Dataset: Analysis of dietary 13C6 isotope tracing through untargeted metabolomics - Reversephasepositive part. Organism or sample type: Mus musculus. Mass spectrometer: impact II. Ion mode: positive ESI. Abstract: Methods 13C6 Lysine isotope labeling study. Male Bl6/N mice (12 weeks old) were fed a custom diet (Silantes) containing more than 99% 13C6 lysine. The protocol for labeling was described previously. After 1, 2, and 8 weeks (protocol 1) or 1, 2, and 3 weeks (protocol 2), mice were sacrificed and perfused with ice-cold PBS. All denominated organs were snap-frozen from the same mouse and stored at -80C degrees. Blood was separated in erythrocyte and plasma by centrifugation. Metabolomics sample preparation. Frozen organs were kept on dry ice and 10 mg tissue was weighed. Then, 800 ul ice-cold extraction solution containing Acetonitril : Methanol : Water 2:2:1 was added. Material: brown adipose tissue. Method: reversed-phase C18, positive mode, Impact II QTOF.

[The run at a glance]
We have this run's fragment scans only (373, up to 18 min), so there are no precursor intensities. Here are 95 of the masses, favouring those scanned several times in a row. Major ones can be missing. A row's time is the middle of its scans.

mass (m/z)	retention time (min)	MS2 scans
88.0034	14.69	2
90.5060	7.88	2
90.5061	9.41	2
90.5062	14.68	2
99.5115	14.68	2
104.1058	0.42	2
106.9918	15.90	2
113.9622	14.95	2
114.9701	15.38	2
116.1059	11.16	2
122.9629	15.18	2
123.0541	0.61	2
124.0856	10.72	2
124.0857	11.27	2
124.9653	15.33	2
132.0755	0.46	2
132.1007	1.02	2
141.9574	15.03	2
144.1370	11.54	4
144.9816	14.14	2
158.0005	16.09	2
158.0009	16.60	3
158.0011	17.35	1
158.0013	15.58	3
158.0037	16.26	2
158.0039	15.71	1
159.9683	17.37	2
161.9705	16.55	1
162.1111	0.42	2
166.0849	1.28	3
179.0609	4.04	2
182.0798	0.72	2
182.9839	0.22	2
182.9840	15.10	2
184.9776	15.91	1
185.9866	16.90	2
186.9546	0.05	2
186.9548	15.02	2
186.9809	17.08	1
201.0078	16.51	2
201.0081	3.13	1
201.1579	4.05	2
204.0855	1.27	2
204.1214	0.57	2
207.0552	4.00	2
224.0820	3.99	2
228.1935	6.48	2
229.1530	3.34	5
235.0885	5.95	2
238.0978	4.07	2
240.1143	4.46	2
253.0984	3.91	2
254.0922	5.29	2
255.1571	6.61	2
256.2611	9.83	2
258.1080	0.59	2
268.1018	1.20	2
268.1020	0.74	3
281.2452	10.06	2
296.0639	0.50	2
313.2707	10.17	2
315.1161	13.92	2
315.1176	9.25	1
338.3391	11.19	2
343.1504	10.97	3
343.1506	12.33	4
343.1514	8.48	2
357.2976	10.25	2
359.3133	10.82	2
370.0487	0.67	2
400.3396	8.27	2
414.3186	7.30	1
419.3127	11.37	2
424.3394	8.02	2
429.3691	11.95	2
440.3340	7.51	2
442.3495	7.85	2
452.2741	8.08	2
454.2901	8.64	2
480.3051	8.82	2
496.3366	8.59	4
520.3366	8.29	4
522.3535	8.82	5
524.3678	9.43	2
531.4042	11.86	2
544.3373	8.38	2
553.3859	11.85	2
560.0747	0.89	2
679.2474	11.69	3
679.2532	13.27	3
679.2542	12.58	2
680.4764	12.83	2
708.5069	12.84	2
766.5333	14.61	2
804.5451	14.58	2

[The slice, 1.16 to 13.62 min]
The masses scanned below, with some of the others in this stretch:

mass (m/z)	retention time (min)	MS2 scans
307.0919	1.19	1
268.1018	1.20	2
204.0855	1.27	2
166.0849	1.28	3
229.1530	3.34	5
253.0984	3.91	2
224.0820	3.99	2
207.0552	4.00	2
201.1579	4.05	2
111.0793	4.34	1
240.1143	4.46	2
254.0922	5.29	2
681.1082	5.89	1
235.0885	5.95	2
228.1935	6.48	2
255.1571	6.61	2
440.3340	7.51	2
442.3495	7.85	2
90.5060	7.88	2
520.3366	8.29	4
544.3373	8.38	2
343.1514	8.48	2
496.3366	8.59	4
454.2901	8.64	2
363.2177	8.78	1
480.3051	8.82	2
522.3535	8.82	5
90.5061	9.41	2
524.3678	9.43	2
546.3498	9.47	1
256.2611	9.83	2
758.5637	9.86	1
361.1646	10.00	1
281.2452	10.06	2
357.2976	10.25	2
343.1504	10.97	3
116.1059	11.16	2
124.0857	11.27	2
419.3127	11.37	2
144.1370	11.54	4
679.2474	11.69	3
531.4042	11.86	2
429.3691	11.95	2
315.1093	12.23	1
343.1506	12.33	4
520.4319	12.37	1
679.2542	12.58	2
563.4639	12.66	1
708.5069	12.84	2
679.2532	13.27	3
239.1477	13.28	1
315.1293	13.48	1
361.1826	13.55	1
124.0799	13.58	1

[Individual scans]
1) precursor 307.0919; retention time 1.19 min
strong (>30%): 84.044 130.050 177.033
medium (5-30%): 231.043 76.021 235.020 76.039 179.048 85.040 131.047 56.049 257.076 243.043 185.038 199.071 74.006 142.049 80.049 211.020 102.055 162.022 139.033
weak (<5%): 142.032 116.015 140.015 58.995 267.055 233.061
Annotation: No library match. Formula: undetermined.

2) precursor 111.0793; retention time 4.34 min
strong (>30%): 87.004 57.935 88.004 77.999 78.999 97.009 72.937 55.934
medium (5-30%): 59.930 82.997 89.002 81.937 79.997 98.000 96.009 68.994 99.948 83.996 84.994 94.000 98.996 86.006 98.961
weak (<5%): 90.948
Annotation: Tentative composition C7H11O+. The call may need more than this one scan. Much of the strong signal is not assigned to this ion.

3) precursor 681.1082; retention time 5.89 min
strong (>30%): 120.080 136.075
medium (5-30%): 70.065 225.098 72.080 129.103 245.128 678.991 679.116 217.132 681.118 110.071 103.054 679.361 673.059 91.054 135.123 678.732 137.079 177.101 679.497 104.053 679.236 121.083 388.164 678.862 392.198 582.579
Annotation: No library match. Ranked ion formulas (unconfirmed): C19H30N4O21P+ 0.16.

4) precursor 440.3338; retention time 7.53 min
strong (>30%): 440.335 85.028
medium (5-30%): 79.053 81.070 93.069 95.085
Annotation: Composition C25H46NO5+; not identified further.
Annotated peaks: m/z 440.335 C25H46NO5+ (precursor); m/z 95.085 C7H11+; m/z 93.069 C7H9+; m/z 85.028 C4H5O2+; m/z 81.070 C6H9+

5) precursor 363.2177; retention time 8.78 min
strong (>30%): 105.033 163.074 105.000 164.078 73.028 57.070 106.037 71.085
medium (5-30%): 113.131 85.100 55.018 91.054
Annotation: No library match. Ranked ion formulas (unconfirmed): C18H35O5S+ 0.09.

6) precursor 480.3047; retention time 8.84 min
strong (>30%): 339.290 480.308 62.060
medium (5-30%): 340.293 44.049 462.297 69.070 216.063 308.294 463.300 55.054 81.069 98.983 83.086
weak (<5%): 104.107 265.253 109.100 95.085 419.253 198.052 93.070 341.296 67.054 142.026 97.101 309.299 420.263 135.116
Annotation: Level 3: LPE 18:1 | C23H46NO7P | [M+H]+.
Annotated peaks: m/z 480.308 C23H47NO7P+ (precursor); m/z 462.297 C23H45NO6P+; m/z 339.290 C21H39O3+; m/z 308.294 C20H38NO+; m/z 216.063 C5H15NO6P+; m/z 109.100 C8H13+; m/z 98.983 H4O4P+; m/z 83.086 C6H11+; m/z 81.069 C6H9+; m/z 69.070 C5H9+; m/z 62.060 C2H8NO+; m/z 55.054 C4H7+; m/z 44.049 C2H6N+

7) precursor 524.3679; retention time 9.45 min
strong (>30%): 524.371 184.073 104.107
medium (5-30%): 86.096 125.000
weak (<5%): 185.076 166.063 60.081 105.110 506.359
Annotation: Fragments are those of a lysophosphatidylcholine. Mass fits LPC 18:0, C26H54NO7P, as [M+H]+.
Annotated peaks: m/z 524.371 C26H55NO7P+ (precursor); m/z 184.073 C5H15NO4P+; m/z 125.000 C2H6O4P+; m/z 104.107 C5H14NO+; m/z 86.096 C5H12N+; m/z 60.081 C3H10N+

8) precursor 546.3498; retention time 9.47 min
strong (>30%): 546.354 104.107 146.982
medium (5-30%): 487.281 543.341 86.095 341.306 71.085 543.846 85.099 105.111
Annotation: Appears at about the same time as scan 7, and together they fit one molecule, C26H54NO7P, as [M+H]+ there and [M+Na]+ here. LPC 18:0, C26H54NO7P, [M+Na]+ (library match). Branching and the place of the chain on the backbone are not determined. (lysophosphatidylcholine).
Annotated peaks: m/z 546.354 C26H54NNaO7P+ (precursor); m/z 341.306 C24H39N+•; m/z 146.982 C2H5NaO4P+; m/z 104.107 C5H14NO+; m/z 86.095 C5H12N+; m/z 71.085 C5H11+

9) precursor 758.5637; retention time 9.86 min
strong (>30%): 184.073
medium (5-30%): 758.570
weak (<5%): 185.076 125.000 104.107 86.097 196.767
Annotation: phosphatidylcholine; PC 34:2; C42H80NO8P; [M+H]+. Sum composition; the individual chains are not resolved.
Annotated peaks: m/z 758.570 C42H81NO8P+ (precursor); m/z 184.073 C5H15NO4P+

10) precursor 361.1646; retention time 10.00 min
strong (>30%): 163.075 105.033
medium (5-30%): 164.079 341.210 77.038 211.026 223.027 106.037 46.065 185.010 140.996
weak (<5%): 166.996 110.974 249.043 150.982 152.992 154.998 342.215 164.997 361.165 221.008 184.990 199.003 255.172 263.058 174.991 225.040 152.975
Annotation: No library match. Formula: undetermined.

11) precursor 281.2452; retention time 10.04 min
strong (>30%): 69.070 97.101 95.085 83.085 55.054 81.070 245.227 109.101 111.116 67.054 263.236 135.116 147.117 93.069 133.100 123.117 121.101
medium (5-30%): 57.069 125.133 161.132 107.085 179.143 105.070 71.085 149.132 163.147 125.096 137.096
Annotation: Composition C18H33O2+; not identified further. Class: Fatty Acyls.
Annotated peaks: m/z 263.236 C18H31O+; m/z 245.227 C18H29+; m/z 179.143 C12H19O+; m/z 163.147 C12H19+; m/z 149.132 C11H17+; m/z 147.117 C11H15+; m/z 137.096 C9H13O+; m/z 135.116 C10H15+; m/z 133.100 C10H13+; m/z 125.133 C9H17+; m/z 125.096 C8H13O+; m/z 123.117 C9H15+; m/z 121.101 C9H13+; m/z 111.116 C8H15+; m/z 109.101 C8H13+; m/z 107.085 C8H11+; m/z 105.070 C8H9+; m/z 97.101 C7H13+; m/z 95.085 C7H11+; m/z 93.069 C7H9+; m/z 83.085 C6H11+; m/z 81.070 C6H9+; m/z 71.085 C5H11+; m/z 69.070 C5H9+; m/z 67.054 C5H7+; m/z 57.069 C4H9+; m/z 55.054 C4H7+

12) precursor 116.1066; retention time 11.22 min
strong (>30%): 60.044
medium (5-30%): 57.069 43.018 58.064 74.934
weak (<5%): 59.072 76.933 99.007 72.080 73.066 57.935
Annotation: Composition C6H14NO+; not identified further.
Annotated peaks: m/z 60.044 C2H6NO+; m/z 57.069 C4H9+; m/z 43.018 C2H3O+

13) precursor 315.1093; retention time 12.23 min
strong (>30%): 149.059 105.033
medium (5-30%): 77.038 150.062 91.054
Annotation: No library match. Ranked ion formulas (unconfirmed): C12H19N4O4S+ 0.15.

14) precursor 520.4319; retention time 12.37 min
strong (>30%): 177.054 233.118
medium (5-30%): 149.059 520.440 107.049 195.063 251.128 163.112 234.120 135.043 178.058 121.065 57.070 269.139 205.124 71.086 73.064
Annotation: Ion C32H58NO4+, likely [M+NH4]+ of C32H54O4; structure open.
Annotated peaks: m/z 520.440 C32H58NO4+ (precursor); m/z 251.128 C14H19O4+; m/z 177.054 C10H9O3+; m/z 149.059 C9H9O2+; m/z 135.043 C8H7O2+; m/z 121.065 C8H9O+; m/z 107.049 C7H7O+; m/z 73.064 C4H9O+; m/z 71.086 C5H11+; m/z 57.070 C4H9+

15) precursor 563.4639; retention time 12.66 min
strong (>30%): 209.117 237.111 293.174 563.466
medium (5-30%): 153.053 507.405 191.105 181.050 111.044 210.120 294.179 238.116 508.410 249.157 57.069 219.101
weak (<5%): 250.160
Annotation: Ion C35H63O5+, likely [M+H]+ of C35H62O5; structure open.
Annotated peaks: m/z 563.466 C35H63O5+ (precursor); m/z 508.410 C31H56O5+•; m/z 507.405 C31H55O5+; m/z 293.174 C17H25O4+; m/z 237.111 C13H17O4+; m/z 219.101 C13H15O3+; m/z 209.117 C12H17O3+; m/z 111.044 C6H7O2+; m/z 57.069 C4H9+

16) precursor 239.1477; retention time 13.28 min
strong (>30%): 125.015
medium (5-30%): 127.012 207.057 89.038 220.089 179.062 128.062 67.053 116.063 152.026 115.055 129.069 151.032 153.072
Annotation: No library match. Formula: undetermined.

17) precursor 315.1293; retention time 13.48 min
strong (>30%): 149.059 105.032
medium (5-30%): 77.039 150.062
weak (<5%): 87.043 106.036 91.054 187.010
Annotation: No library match. Ranked ion formulas (unconfirmed): C15H20N2NaO4+ 0.09.

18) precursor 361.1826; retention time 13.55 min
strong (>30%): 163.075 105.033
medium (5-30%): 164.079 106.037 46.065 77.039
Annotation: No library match. Formula: undetermined.

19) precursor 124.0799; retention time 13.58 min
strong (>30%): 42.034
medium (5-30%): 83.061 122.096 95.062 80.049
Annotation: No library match. Formula: undetermined.

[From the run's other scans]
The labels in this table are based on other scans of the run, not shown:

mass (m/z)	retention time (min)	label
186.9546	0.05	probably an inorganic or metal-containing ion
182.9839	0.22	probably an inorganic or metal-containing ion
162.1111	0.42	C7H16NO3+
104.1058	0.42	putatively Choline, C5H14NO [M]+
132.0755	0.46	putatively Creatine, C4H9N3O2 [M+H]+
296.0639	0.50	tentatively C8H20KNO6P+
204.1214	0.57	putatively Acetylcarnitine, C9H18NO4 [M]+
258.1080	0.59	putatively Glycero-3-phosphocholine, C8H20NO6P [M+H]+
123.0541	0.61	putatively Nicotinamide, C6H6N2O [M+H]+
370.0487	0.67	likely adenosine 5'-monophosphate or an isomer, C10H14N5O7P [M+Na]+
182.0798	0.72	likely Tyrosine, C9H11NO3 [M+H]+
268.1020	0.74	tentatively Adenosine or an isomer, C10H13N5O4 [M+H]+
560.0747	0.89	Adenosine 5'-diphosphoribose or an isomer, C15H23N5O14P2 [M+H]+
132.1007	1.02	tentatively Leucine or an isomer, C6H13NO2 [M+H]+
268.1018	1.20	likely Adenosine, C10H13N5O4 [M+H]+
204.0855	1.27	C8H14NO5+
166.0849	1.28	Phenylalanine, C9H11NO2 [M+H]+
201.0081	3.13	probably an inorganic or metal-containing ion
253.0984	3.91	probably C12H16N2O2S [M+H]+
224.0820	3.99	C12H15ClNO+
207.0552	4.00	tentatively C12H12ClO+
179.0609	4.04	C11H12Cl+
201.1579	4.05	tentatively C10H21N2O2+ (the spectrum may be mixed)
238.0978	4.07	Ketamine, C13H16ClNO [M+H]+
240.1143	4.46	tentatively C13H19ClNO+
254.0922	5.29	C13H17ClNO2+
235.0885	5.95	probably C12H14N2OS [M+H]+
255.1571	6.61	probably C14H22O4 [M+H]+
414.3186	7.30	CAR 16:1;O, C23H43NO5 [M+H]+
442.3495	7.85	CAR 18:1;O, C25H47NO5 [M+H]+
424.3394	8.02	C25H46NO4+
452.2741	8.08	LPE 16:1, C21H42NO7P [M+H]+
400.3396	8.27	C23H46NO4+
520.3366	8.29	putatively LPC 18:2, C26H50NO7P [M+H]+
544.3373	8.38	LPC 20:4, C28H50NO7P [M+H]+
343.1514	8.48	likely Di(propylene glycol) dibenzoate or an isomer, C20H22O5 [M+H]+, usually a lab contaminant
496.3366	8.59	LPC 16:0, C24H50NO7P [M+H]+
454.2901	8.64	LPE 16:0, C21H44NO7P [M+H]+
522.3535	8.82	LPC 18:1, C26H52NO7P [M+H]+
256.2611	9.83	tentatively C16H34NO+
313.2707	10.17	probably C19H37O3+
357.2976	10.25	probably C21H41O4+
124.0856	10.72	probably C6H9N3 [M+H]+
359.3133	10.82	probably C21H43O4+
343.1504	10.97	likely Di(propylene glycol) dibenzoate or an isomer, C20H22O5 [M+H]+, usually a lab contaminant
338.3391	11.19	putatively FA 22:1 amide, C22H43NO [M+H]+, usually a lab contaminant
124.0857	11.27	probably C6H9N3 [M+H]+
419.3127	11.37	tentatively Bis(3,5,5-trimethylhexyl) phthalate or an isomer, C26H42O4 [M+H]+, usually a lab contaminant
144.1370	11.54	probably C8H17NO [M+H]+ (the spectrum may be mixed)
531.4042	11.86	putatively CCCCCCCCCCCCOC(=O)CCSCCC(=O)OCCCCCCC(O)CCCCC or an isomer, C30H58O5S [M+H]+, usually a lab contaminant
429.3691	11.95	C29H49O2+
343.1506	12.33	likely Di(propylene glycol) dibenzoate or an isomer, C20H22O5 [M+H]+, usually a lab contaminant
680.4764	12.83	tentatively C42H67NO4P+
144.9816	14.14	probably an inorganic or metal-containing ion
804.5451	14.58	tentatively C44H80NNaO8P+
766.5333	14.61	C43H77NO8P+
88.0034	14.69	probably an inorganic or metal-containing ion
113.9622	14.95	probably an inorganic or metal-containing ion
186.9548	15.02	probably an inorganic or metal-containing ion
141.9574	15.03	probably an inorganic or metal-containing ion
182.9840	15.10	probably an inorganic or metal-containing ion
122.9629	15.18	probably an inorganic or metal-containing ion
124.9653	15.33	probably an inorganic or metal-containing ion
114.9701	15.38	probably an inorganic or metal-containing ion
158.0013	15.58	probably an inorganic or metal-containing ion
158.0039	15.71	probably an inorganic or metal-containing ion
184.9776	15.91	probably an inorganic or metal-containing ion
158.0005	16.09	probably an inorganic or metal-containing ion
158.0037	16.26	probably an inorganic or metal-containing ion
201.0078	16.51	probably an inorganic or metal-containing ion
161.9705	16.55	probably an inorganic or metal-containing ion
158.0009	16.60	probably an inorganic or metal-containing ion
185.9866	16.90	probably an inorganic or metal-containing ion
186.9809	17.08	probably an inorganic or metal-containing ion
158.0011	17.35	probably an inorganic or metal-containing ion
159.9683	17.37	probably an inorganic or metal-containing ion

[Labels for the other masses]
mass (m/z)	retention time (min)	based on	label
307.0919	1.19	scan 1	unlabelled
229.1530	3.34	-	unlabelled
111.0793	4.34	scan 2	tentatively C7H11O+ (the spectrum may be mixed)
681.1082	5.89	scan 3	unlabelled
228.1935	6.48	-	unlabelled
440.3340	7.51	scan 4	C25H46NO5+
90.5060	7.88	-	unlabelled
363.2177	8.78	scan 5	unlabelled
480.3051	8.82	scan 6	LPE 18:1, C23H46NO7P [M+H]+
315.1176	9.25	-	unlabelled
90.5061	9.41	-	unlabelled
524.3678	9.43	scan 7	LPC 18:0, C26H54NO7P [M+H]+
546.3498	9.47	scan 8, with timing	probably [M+Na]+ of the molecule that gives 524.3678 (LPC 18:0)
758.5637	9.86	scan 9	PC 34:2, C42H80NO8P [M+H]+
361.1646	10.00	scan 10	unlabelled
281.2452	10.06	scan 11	C18H33O2+
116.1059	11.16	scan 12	C6H14NO+
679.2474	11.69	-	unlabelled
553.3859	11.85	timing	probably [M+Na]+ of the molecule that gives 531.4042 (putatively CCCCCCCCCCCCOC(=O)CCSCCC(=O)OCCCCCCC(O)CCCCC or an isomer), usually a lab contaminant
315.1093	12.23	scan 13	unlabelled
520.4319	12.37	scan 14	probably C32H54O4 [M+NH4]+
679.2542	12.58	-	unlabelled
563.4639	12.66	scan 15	probably C35H62O5 [M+H]+
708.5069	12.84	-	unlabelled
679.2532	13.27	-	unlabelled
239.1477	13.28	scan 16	unlabelled
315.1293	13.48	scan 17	unlabelled
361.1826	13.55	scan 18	unlabelled
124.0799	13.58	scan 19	unlabelled
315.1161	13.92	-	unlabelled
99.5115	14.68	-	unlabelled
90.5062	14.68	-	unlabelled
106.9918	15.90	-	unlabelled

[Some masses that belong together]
- At 9.43 min, 2 masses probably come from one molecule, LPC 18:0 (C26H54NO7P): 524.3678 [M+H]+ and 546.3498 [M+Na]+.
- At 11.86 min, 2 masses probably come from one molecule, putatively CCCCCCCCCCCCOC(=O)CCSCCC(=O)OCCCCCCC(O)CCCCC or an isomer (C30H58O5S), usually a lab contaminant: 531.4042 [M+H]+ and 553.3859 [M+Na]+.